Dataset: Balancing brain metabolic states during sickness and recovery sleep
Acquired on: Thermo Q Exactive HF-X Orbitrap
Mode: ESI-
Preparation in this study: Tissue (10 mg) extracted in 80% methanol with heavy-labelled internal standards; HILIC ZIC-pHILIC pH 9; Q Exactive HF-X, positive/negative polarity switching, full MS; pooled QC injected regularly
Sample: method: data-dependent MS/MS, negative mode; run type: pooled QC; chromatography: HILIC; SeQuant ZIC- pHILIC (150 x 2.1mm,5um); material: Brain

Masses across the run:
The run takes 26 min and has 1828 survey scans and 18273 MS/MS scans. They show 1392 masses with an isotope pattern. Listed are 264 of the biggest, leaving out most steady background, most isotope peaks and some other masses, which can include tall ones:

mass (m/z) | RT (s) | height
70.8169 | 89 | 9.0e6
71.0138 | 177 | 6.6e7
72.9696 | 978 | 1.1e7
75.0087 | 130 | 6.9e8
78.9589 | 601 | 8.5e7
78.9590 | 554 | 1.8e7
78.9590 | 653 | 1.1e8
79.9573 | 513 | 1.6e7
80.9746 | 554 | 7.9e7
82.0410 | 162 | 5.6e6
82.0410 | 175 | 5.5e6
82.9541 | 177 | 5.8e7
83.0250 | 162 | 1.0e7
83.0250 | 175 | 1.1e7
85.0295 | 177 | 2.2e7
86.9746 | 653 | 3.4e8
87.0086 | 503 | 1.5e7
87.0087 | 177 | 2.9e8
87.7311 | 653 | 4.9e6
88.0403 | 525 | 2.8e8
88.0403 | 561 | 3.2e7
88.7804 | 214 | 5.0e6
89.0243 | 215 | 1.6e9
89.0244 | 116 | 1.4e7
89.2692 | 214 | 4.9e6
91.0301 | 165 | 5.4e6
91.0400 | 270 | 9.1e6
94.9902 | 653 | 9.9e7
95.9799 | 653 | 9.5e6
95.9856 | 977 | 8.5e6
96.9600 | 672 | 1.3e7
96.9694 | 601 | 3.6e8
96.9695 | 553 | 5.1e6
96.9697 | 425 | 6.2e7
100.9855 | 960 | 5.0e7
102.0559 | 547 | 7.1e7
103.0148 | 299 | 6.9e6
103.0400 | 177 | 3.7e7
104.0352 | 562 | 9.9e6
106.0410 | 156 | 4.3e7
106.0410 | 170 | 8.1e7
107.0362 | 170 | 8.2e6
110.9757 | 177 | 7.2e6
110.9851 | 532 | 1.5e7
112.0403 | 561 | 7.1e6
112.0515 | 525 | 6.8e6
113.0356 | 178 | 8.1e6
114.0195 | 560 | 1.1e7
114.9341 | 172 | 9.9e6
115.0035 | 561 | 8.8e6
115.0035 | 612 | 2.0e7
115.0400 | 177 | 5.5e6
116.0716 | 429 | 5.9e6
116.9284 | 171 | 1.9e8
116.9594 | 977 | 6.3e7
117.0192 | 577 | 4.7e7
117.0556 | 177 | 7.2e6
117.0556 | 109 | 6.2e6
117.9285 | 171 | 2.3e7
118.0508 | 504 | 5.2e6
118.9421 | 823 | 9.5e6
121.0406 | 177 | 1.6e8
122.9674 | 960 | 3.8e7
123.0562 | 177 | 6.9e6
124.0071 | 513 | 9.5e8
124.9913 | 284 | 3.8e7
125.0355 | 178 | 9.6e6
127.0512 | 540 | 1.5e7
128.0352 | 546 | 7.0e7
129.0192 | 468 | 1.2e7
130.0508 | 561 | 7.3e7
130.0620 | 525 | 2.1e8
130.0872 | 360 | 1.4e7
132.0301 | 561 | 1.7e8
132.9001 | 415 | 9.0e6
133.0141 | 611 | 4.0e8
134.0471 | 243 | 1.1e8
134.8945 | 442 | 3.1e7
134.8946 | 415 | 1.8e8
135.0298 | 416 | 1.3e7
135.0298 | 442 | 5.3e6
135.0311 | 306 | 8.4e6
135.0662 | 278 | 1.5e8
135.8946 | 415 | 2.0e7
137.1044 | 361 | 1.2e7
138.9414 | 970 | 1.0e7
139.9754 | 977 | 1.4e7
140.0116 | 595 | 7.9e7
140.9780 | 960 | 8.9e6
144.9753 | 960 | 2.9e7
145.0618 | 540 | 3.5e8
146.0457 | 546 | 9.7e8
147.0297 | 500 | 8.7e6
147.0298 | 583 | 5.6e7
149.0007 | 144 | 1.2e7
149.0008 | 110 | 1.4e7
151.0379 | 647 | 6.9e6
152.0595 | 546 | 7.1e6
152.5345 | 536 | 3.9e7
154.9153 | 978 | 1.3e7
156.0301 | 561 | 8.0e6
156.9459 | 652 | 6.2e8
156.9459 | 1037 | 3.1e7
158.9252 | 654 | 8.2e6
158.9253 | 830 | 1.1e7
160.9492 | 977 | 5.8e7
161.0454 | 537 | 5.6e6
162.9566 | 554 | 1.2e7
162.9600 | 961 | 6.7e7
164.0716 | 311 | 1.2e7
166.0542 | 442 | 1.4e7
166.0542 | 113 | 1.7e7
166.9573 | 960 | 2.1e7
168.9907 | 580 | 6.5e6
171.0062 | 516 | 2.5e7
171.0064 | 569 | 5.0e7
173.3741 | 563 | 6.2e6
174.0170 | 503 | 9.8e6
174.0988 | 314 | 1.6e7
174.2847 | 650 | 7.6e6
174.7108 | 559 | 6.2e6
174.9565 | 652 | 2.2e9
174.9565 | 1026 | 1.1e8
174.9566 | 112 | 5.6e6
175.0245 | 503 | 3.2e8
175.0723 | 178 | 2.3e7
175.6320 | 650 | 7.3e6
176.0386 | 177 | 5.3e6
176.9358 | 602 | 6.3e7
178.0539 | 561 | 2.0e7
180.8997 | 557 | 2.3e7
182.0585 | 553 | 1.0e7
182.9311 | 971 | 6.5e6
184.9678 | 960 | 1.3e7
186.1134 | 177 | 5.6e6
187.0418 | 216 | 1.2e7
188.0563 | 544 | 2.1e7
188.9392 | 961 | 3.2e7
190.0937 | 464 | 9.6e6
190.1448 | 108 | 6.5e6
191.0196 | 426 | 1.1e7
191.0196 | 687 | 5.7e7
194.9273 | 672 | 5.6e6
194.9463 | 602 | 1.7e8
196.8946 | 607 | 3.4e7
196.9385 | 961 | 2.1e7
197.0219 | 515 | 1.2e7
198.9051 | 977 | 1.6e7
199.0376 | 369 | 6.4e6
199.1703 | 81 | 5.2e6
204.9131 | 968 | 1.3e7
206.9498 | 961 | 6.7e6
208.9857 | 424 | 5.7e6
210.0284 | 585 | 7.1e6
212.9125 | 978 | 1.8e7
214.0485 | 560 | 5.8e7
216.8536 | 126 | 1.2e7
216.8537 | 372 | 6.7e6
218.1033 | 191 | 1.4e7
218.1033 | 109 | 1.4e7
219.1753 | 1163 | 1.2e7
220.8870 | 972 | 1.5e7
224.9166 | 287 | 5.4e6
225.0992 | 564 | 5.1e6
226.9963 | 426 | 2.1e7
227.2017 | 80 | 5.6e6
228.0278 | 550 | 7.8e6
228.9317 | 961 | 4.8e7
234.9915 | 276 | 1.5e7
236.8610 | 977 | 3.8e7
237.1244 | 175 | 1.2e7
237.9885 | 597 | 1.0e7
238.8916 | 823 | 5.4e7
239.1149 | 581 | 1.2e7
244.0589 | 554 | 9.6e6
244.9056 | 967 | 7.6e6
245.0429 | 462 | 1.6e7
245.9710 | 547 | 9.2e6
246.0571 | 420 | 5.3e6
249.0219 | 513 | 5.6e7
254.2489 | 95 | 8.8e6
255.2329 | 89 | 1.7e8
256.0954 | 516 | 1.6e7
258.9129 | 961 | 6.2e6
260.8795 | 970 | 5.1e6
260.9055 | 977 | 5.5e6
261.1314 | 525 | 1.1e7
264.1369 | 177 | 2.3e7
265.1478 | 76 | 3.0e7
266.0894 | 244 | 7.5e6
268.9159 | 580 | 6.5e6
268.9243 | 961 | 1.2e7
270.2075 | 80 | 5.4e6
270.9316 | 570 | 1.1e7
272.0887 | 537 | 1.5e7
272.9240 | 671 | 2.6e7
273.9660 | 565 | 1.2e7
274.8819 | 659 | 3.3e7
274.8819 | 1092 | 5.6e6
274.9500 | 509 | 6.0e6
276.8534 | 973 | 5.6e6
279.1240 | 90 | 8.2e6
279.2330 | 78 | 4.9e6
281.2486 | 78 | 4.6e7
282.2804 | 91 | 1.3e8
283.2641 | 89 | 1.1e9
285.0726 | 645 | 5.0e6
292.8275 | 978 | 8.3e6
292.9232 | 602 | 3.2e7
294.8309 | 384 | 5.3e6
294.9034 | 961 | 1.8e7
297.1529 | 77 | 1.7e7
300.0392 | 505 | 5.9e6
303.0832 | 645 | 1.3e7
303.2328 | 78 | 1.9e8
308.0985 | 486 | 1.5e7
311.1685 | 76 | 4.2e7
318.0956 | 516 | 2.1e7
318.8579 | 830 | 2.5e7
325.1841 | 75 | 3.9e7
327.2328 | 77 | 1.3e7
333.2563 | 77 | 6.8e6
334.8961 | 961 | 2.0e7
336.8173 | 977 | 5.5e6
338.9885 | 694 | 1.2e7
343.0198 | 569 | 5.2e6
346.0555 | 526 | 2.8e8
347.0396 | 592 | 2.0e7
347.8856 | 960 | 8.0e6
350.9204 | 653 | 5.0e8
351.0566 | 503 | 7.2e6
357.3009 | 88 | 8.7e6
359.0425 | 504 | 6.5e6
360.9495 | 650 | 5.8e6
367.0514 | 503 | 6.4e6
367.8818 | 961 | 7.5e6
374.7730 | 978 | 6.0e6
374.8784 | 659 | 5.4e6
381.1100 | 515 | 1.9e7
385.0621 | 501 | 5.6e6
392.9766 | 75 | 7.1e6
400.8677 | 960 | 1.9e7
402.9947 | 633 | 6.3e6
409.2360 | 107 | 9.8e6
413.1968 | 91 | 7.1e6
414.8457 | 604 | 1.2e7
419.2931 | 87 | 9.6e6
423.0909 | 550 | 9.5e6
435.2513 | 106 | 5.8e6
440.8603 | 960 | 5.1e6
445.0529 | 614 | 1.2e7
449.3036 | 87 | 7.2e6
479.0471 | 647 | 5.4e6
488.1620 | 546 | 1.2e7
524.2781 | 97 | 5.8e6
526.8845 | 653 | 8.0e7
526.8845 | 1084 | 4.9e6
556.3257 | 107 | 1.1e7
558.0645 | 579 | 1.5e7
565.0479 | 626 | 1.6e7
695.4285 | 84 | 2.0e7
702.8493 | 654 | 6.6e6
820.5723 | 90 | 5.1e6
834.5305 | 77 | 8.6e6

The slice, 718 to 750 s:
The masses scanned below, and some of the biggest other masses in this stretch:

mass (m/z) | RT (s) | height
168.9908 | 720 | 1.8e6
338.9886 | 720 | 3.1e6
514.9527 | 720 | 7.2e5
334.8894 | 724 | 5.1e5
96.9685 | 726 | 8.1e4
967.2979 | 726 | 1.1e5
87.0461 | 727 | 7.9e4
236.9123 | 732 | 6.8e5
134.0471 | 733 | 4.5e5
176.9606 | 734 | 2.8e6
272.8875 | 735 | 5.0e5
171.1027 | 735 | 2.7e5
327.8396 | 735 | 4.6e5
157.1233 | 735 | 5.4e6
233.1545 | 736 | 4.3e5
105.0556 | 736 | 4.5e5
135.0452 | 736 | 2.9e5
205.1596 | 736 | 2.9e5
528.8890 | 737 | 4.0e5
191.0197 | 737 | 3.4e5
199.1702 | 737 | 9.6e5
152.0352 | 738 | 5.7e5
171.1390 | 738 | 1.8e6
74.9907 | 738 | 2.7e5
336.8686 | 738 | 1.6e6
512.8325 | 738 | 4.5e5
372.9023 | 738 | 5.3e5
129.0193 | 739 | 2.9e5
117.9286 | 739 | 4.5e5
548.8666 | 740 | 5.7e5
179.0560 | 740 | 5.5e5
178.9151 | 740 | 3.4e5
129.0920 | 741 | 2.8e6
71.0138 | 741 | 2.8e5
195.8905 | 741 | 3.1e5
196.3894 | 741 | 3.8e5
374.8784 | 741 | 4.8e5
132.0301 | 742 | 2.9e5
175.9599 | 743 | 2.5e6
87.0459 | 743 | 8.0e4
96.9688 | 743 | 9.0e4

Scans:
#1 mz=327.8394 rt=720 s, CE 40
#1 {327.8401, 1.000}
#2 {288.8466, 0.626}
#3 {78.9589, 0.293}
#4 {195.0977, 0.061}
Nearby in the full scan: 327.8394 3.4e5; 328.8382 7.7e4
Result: Likely inorganic or metal-containing ion. This scan alone may not settle the call. Estimated probability 0.78.

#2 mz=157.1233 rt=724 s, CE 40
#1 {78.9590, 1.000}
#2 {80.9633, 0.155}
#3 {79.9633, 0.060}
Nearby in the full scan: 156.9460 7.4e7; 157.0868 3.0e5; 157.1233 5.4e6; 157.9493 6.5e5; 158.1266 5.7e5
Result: Tentative composition C9H17O2-. Some main peaks are unassigned, so the spectrum may be mixed. The spectrum may be mixed.

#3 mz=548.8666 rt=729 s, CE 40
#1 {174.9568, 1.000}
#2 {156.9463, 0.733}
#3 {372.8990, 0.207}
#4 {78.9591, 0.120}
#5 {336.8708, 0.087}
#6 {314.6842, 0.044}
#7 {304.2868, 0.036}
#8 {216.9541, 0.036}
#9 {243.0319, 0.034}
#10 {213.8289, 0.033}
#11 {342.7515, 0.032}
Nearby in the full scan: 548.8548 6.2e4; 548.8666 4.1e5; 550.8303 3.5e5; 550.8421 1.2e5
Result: Likely inorganic or metal-containing ion. Estimated probability 0.80.

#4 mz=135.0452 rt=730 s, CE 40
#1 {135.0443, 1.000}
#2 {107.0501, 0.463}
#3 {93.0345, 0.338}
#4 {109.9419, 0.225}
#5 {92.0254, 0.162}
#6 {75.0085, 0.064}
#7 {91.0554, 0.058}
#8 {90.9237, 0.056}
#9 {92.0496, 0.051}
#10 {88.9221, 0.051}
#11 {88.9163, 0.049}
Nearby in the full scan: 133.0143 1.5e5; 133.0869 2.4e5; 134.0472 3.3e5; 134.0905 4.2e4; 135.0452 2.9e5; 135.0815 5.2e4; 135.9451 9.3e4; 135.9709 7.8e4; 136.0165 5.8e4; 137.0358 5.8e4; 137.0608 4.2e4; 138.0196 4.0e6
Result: C8H7O2-; most likely C8H8O2 as [M-H]-. No structure assigned. Estimated probability 0.98. Likely class: Benzene and substituted derivatives.
Structure candidates for C8H8O2 [M-H]-, most likely first: Phenylacetic acid, O=C(O)Cc1ccccc1, p=0.14; 2-Hydroxyacetophenone, O=C(CO)c1ccccc1, p=0.14; 2'-Hydroxyacetophenone, CC(=O)c1ccccc1O, p=0.06; 3-Hydroxyacetophenone, CC(=O)c1cccc(O)c1, p=0.04; Methyl benzoate, COC(=O)c1ccccc1, p=0.03; not listed, p=0.59
Peak assignments: 91.0554 = C7H7- loss of CO2; 93.0345 = C6H5O- loss of C2H2O; 107.0501 = C7H7O- loss of CO; 135.0443 = C8H7O2- (precursor)

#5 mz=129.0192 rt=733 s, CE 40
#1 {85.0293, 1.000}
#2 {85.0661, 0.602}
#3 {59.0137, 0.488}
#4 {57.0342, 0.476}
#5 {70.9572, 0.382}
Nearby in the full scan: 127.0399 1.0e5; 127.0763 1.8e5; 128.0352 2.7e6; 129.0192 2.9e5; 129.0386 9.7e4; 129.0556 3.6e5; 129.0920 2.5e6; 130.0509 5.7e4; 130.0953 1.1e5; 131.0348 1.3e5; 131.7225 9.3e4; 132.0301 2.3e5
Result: Ion formula C5H5O4-; adduct and structure open. Estimated probability 1.00.
Peak assignments: 57.0342 = C3H5O- loss of C2O3; 59.0137 = C2H3O2- loss of C3H2O2; 85.0293 = C4H5O2- loss of CO2

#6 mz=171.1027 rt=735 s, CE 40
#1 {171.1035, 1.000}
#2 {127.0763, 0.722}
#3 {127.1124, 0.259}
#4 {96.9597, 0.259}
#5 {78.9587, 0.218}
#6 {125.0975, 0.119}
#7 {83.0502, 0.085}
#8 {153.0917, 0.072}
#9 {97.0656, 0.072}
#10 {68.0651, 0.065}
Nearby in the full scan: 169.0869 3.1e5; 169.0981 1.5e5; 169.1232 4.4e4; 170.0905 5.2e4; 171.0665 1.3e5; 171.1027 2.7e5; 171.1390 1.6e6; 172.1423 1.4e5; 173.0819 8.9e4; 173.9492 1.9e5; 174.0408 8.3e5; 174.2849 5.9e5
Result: Ion formula C9H15O3-; adduct and structure open. Estimated probability 0.99.
Peak assignments: 83.0502 = C5H7O- loss of C4H8O2; 97.0656 = C6H9O- loss of C3H6O2; 125.0975 = C8H13O- loss of CH2O2; 127.0763 = C7H11O2- loss of C2H4O; 127.1124 = C8H15O- loss of CO2; 153.0917 = C9H13O2- loss of H2O; 171.1035 = C9H15O3- (precursor)

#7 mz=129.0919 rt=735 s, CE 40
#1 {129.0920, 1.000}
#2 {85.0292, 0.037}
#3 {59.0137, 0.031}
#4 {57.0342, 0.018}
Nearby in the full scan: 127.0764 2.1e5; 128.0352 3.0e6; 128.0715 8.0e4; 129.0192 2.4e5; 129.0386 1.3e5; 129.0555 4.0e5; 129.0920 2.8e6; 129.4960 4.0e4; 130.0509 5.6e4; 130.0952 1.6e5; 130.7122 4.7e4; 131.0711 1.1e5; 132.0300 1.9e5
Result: C7H13O2-; most likely C7H14O2 as [M-H]-. No structure assigned. Estimated probability 0.93.
Peak assignments: 57.0342 = C3H5O- loss of C4H8O; 59.0137 = C2H3O2- loss of C5H10; 85.0292 = C4H5O2- loss of C3H8; 129.0920 = C7H13O2- (precursor)

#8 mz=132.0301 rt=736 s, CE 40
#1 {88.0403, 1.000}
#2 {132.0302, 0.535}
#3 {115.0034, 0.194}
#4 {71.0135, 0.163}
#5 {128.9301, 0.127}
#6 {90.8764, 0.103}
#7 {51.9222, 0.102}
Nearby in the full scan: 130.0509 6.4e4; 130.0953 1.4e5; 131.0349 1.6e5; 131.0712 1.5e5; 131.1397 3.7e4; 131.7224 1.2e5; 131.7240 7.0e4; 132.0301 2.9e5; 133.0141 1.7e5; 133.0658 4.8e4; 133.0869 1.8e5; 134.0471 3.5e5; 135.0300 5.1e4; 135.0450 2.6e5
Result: Ion formula C4H6NO4-; adduct and structure open. Estimated probability 1.00. Likely class: Carboxylic acids and derivatives.
Peak assignments: 71.0135 = C3H3O2- loss of CH3NO2; 88.0403 = C3H6NO2- loss of CO2; 115.0034 = C4H3O4- loss of NH3; 132.0302 = C4H6NO4- (precursor)

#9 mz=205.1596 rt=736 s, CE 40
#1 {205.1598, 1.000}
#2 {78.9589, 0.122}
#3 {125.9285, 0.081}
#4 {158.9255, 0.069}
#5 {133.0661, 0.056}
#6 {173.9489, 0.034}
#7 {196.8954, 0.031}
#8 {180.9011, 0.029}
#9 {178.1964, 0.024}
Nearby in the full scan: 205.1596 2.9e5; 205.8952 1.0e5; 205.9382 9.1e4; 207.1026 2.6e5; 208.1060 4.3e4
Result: C14H21O-; most likely C14H22O as [M-H]-. No structure assigned.

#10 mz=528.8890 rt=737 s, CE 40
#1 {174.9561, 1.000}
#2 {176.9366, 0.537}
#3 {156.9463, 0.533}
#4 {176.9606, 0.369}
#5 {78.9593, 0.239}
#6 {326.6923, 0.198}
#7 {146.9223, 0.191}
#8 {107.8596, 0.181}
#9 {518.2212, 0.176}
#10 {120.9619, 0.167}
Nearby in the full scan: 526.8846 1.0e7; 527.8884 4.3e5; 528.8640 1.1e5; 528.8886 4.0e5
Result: Likely inorganic or metal-containing ion. Estimated probability 0.80.

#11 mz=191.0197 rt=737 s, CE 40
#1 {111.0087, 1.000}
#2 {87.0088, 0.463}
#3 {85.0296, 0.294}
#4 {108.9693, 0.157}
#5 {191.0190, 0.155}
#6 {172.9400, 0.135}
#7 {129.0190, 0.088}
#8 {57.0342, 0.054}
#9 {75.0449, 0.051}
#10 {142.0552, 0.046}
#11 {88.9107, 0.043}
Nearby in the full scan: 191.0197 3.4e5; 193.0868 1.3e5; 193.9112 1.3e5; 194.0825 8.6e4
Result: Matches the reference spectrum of Citric acid. Formula C6H8O7, ion [M-H]-, structure O=C(O)CC(O)(CC(=O)O)C(=O)O. Compound class: Carboxylic acids and derivatives.
Peak assignments: 57.0342 = C3H5O-; 85.0296 = C4H5O2-; 87.0088 = C3H3O3-; 111.0087 = C5H3O3- loss of CH4O4; 129.0190 = C5H5O4- loss of CH2O3; 191.0190 = C6H7O7- (precursor)

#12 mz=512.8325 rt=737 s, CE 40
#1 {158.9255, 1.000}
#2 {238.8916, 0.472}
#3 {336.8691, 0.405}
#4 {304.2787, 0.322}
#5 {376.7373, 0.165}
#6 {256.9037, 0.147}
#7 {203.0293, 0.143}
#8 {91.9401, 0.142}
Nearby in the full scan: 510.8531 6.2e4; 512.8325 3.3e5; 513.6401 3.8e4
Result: Likely inorganic or metal-containing ion. Estimated probability 0.80.

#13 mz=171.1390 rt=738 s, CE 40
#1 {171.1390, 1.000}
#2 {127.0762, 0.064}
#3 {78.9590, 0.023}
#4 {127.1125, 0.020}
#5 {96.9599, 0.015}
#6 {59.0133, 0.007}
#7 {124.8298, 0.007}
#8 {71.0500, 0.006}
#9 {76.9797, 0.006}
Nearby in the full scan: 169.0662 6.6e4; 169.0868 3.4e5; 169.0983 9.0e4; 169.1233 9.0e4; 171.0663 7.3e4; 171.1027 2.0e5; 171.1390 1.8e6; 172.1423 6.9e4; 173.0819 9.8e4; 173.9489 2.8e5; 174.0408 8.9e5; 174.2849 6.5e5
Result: C10H19O2-; most likely C10H20O2 as [M-H]-. No structure assigned. Estimated probability 0.98.
Peak assignments: 59.0133 = C2H3O2-; 71.0500 = C4H7O-; 127.0762 = C7H11O2- loss of C3H8; 127.1125 = C8H15O- loss of C2H4O; 171.1390 = C10H19O2- (precursor)

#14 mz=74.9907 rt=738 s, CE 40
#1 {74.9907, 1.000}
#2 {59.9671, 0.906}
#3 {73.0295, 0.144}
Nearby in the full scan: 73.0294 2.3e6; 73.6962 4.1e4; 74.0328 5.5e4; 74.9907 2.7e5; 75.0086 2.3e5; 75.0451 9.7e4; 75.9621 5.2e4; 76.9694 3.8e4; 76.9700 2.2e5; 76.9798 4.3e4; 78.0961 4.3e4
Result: C2H3OS-; most likely C2H4OS as [M-H]-. No structure assigned. Estimated probability 0.88. The spectrum may be mixed.
Structure candidates for C2H4OS [M-H]-, most likely first: Thioacetic acid, CC(=O)S, p=0.43; not listed, p=0.57

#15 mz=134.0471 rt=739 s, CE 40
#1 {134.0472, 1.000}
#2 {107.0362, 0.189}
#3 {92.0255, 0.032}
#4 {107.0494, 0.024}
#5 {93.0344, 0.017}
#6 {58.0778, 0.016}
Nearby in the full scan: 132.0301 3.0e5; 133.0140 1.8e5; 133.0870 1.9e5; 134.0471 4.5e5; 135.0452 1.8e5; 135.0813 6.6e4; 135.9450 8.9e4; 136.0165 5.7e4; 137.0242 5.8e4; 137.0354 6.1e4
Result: Ion formula C5H4N5-; adduct and structure open. Estimated probability 1.00.
Peak assignments: 92.0255 = C4H2N3- loss of CH2N2; 107.0362 = C4H3N4- loss of HCN; 134.0472 = C5H4N5- (precursor)

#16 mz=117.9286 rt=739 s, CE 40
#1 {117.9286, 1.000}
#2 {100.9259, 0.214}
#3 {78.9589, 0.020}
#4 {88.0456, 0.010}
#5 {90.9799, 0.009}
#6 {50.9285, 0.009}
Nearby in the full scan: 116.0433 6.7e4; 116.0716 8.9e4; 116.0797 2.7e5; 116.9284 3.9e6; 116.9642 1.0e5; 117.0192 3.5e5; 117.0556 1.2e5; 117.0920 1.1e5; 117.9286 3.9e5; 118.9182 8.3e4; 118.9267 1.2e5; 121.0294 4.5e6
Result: Likely inorganic or metal-containing ion. Estimated probability 0.65.

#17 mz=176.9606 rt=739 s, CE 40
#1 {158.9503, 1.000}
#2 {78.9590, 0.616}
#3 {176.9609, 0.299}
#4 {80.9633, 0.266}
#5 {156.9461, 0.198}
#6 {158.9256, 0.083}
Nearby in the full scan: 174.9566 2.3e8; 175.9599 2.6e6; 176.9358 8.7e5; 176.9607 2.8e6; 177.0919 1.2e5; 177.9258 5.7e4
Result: Likely inorganic or metal-containing ion. Estimated probability 0.80.

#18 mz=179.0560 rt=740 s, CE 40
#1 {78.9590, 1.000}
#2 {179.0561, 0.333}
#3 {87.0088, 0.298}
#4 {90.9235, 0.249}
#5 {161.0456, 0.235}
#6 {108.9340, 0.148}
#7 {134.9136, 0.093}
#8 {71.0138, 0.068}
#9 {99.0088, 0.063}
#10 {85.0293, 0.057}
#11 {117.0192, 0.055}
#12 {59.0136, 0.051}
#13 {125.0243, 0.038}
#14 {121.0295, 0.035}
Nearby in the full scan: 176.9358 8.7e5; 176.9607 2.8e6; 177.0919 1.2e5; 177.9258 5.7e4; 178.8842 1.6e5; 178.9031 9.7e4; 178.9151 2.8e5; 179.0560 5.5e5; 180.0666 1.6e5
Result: Ion formula C6H11O6-; adduct and structure open. Some main peaks are unassigned, so the spectrum may be mixed.

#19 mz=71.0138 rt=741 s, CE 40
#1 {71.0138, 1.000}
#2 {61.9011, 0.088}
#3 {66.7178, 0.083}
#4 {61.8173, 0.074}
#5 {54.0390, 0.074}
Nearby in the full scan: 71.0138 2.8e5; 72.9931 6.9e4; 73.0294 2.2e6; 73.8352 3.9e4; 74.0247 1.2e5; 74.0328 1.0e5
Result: Ion formula C3H3O2-; adduct and structure open. Possibly formed in the source.

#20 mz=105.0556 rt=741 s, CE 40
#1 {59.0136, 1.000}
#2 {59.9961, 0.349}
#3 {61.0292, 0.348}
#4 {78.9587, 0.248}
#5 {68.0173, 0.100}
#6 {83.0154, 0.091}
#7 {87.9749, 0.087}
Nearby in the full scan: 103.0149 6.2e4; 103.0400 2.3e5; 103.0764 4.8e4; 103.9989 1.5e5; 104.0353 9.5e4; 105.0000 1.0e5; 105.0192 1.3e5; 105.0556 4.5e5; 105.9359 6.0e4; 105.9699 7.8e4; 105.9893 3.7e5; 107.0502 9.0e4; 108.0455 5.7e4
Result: Tentatively Diethylene glycol, OCCOCCO or a related isomer (C4H10O3, [M-H]-). Estimated probability 0.51. Likely class: Organooxygen compounds.
Structure candidates for C4H10O3 [M-H]-, most likely first: Diethylene glycol, OCCOCCO, p=0.49; not listed, p=0.51
Peak assignments: 59.0136 = C2H3O2- loss of C2H6O; 61.0292 = C2H5O2- loss of C2H4O

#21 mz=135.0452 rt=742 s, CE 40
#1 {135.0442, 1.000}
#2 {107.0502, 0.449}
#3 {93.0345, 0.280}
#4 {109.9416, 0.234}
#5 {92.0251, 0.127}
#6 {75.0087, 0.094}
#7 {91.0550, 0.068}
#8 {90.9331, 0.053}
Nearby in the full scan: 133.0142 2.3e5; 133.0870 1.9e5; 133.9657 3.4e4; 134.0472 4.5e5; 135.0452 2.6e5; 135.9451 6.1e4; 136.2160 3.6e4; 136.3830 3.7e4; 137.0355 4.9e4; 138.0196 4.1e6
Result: C8H7O2-; most likely C8H8O2 as [M-H]-. No structure assigned. Estimated probability 1.00. Likely class: Benzene and substituted derivatives.
Structure candidates for C8H8O2 [M-H]-, most likely first: Phenylacetic acid, O=C(O)Cc1ccccc1, p=0.14; 2-Hydroxyacetophenone, O=C(CO)c1ccccc1, p=0.14; 2'-Hydroxyacetophenone, CC(=O)c1ccccc1O, p=0.06; 3-Hydroxyacetophenone, CC(=O)c1cccc(O)c1, p=0.04; Methyl benzoate, COC(=O)c1ccccc1, p=0.03; not listed, p=0.59
Peak assignments: 91.0550 = C7H7- loss of CO2; 93.0345 = C6H5O- loss of C2H2O; 107.0502 = C7H7O- loss of CO; 135.0442 = C8H7O2- (precursor)

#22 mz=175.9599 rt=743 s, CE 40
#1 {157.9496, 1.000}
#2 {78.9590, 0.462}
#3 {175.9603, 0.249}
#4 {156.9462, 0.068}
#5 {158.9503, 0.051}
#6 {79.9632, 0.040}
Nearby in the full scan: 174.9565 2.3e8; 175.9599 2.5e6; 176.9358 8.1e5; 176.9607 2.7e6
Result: Ion formula CH5O6P2-; adduct and structure open. The selected precursor is its M+1 isotope peak.

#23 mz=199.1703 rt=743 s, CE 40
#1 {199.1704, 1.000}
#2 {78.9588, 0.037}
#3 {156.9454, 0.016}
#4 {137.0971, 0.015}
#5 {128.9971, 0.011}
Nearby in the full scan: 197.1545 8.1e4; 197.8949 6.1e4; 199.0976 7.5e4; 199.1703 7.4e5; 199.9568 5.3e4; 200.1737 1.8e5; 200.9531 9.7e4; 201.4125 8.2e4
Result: C12H23O2-; most likely C12H24O2 as [M-H]-. No structure assigned.

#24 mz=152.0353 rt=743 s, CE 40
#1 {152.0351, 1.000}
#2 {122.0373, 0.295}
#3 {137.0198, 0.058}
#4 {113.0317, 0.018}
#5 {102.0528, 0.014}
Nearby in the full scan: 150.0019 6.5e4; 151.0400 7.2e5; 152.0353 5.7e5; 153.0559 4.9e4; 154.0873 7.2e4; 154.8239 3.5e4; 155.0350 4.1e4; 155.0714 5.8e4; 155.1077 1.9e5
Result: C7H6NO3-; most likely C7H7NO3 as [M-H]-. No structure assigned.

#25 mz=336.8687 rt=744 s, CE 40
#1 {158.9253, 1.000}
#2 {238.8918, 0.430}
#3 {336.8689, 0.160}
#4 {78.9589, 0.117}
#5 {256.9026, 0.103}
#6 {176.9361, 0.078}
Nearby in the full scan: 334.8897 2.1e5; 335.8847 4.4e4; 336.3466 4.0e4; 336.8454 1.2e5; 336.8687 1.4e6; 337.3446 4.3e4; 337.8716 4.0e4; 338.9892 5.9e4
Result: Tentative composition CH5ClO12P3-. Estimated probability 0.50.
Peak assignments: 158.9253 = CHClO5P-; 176.9361 = CH3ClO6P-; 238.8918 = CH2ClO8P2- loss of H3PO4; 256.9026 = CH4ClO9P2- loss of HPO3; 336.8689 = CH5ClO12P3- (precursor)

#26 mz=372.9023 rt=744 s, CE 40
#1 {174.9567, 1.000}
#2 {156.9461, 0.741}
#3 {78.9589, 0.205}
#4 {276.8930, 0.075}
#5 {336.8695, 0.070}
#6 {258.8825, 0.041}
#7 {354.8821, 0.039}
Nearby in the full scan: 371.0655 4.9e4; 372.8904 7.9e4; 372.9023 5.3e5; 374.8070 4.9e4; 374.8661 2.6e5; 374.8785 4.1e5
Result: Likely inorganic or metal-containing ion. Estimated probability 0.80.

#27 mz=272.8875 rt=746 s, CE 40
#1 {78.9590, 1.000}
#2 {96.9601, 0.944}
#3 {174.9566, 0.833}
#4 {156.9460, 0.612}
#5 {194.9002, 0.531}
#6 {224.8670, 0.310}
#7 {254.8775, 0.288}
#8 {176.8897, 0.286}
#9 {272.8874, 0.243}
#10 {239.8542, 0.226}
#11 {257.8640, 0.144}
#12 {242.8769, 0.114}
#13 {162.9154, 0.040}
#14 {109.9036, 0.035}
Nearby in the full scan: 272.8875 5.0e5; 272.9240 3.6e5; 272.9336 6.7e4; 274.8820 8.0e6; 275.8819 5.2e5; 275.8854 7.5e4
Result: Likely inorganic or metal-containing ion. Estimated probability 0.80.

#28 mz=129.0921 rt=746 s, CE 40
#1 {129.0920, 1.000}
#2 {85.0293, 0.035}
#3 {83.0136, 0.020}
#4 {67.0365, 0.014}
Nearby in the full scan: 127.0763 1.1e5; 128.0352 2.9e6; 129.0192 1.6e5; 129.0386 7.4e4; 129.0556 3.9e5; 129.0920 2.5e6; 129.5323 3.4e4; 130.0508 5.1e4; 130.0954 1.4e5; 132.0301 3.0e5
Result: C7H13O2-; most likely C7H14O2 as [M-H]-. No structure assigned. Estimated probability 0.84.
Structure candidates for C7H14O2 [M-H]-, most likely first: Hexyl formate, CCCCCCOC=O, p=0.14; not listed, p=0.86
Peak assignments: 85.0293 = C4H5O2- loss of C3H8; 129.0920 = C7H13O2- (precursor)

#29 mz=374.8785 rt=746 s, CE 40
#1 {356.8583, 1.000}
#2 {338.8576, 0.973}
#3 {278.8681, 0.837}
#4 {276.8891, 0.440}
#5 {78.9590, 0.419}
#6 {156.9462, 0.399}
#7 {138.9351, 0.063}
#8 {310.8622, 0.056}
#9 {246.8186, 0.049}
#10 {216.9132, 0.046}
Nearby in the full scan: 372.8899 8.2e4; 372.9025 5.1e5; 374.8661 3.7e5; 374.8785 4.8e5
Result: Likely inorganic or metal-containing ion. Estimated probability 0.80.

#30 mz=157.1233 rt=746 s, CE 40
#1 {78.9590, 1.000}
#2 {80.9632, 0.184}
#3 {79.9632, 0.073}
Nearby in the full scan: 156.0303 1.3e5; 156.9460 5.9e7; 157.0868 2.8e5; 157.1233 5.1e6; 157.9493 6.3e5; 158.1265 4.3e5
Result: Tentative composition C9H17O2-. Some main peaks are unassigned, so the spectrum may be mixed. The spectrum may be mixed.

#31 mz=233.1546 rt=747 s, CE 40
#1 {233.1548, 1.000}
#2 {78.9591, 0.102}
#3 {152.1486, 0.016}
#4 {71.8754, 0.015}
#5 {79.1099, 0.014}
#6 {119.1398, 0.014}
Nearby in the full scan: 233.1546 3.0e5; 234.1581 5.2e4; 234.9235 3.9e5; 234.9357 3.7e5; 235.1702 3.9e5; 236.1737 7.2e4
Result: Tentative composition C15H21O2-.

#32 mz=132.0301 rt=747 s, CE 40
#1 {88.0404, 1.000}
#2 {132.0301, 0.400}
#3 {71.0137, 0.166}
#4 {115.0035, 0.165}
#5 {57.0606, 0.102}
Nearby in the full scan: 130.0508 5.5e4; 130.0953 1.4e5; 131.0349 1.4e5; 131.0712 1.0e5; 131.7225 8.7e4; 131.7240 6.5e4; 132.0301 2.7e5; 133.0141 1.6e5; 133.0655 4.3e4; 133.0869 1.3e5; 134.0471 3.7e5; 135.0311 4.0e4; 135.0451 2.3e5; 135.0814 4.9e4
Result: Ion formula C4H6NO4-; adduct and structure open. Estimated probability 1.00. Likely class: Carboxylic acids and derivatives.
Peak assignments: 71.0137 = C3H3O2- loss of CH3NO2; 88.0404 = C3H6NO2- loss of CO2; 115.0035 = C4H3O4- loss of NH3; 132.0301 = C4H6NO4- (precursor)

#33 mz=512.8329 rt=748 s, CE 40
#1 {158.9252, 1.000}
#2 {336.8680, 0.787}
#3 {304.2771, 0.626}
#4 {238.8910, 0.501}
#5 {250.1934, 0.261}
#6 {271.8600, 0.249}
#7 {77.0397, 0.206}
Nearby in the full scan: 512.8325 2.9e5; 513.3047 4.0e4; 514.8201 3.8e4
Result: Likely inorganic or metal-containing ion. Estimated probability 0.80.

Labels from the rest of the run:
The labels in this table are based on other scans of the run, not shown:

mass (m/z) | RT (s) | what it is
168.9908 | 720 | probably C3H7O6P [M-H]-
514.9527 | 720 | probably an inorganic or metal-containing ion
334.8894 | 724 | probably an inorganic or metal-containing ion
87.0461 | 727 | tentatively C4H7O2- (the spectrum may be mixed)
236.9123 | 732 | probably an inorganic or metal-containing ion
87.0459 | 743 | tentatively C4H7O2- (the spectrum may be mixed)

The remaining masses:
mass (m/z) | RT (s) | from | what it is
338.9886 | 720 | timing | probably [2M-H]- of the molecule that gives 168.9908 (C3H7O6P)
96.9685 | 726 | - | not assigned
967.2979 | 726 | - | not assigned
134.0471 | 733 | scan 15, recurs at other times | C5H4N5- (perhaps background, or a peak's tail)
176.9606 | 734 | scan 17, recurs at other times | probably an inorganic or metal-containing ion (perhaps background, or a peak's tail)
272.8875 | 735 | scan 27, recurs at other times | probably an inorganic or metal-containing ion (perhaps background, or a peak's tail)
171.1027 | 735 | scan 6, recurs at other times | C9H15O3- (perhaps background, or a peak's tail)
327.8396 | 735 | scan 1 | probably an inorganic or metal-containing ion
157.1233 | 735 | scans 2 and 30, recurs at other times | tentatively C9H17O2- (the spectrum may be mixed) (perhaps background, or a peak's tail)
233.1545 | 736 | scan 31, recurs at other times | tentatively C15H21O2- (perhaps background, or a peak's tail)
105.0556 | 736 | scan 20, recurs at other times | tentatively Diethylene glycol or an isomer, C4H10O3 [M-H]-, usually a lab contaminant (perhaps background, or a peak's tail)
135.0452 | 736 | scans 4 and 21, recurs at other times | probably C8H8O2 [M-H]- (perhaps background, or a peak's tail)
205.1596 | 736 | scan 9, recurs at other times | probably C14H22O [M-H]- (perhaps background, or a peak's tail)
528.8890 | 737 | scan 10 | probably an inorganic or metal-containing ion
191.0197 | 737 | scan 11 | putatively Citric acid, C6H8O7 [M-H]-
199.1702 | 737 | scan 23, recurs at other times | probably C12H24O2 [M-H]- (perhaps background, or a peak's tail)
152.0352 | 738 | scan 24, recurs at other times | probably C7H7NO3 [M-H]- (perhaps background, or a peak's tail)
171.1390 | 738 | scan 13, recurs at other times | probably C10H20O2 [M-H]- (perhaps background, or a peak's tail)
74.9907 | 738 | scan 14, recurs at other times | probably C2H4OS [M-H]- (the spectrum may be mixed) (perhaps background, or a peak's tail)
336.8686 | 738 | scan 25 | tentatively CH5ClO12P3-
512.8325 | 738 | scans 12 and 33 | probably an inorganic or metal-containing ion
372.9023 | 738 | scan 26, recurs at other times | probably an inorganic or metal-containing ion (perhaps background, or a peak's tail)
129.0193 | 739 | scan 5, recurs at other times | C5H5O4- (perhaps background, or a peak's tail)
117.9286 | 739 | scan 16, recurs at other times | probably an inorganic or metal-containing ion (perhaps background, or a peak's tail)
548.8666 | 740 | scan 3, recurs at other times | probably an inorganic or metal-containing ion (perhaps background, or a peak's tail)
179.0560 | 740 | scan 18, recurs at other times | probably C6H11O6- (the spectrum may be mixed) (perhaps background, or a peak's tail)
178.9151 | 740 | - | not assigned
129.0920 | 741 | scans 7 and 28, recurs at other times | probably C7H14O2 [M-H]- (perhaps background, or a peak's tail)
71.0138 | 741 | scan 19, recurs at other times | probably C3H3O2- (perhaps background, or a peak's tail)
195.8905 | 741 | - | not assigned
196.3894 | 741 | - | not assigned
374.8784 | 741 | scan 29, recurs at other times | probably an inorganic or metal-containing ion (perhaps background, or a peak's tail)
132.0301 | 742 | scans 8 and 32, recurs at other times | C4H6NO4- (perhaps background, or a peak's tail)
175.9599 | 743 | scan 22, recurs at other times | perhaps an isotope peak of CH5O6P2- (perhaps background, or a peak's tail)
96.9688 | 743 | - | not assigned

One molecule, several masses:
- At 720 s, 2 masses probably come from one molecule, C3H7O6P: 168.9908 [M-H]- and 338.9886 [2M-H]-.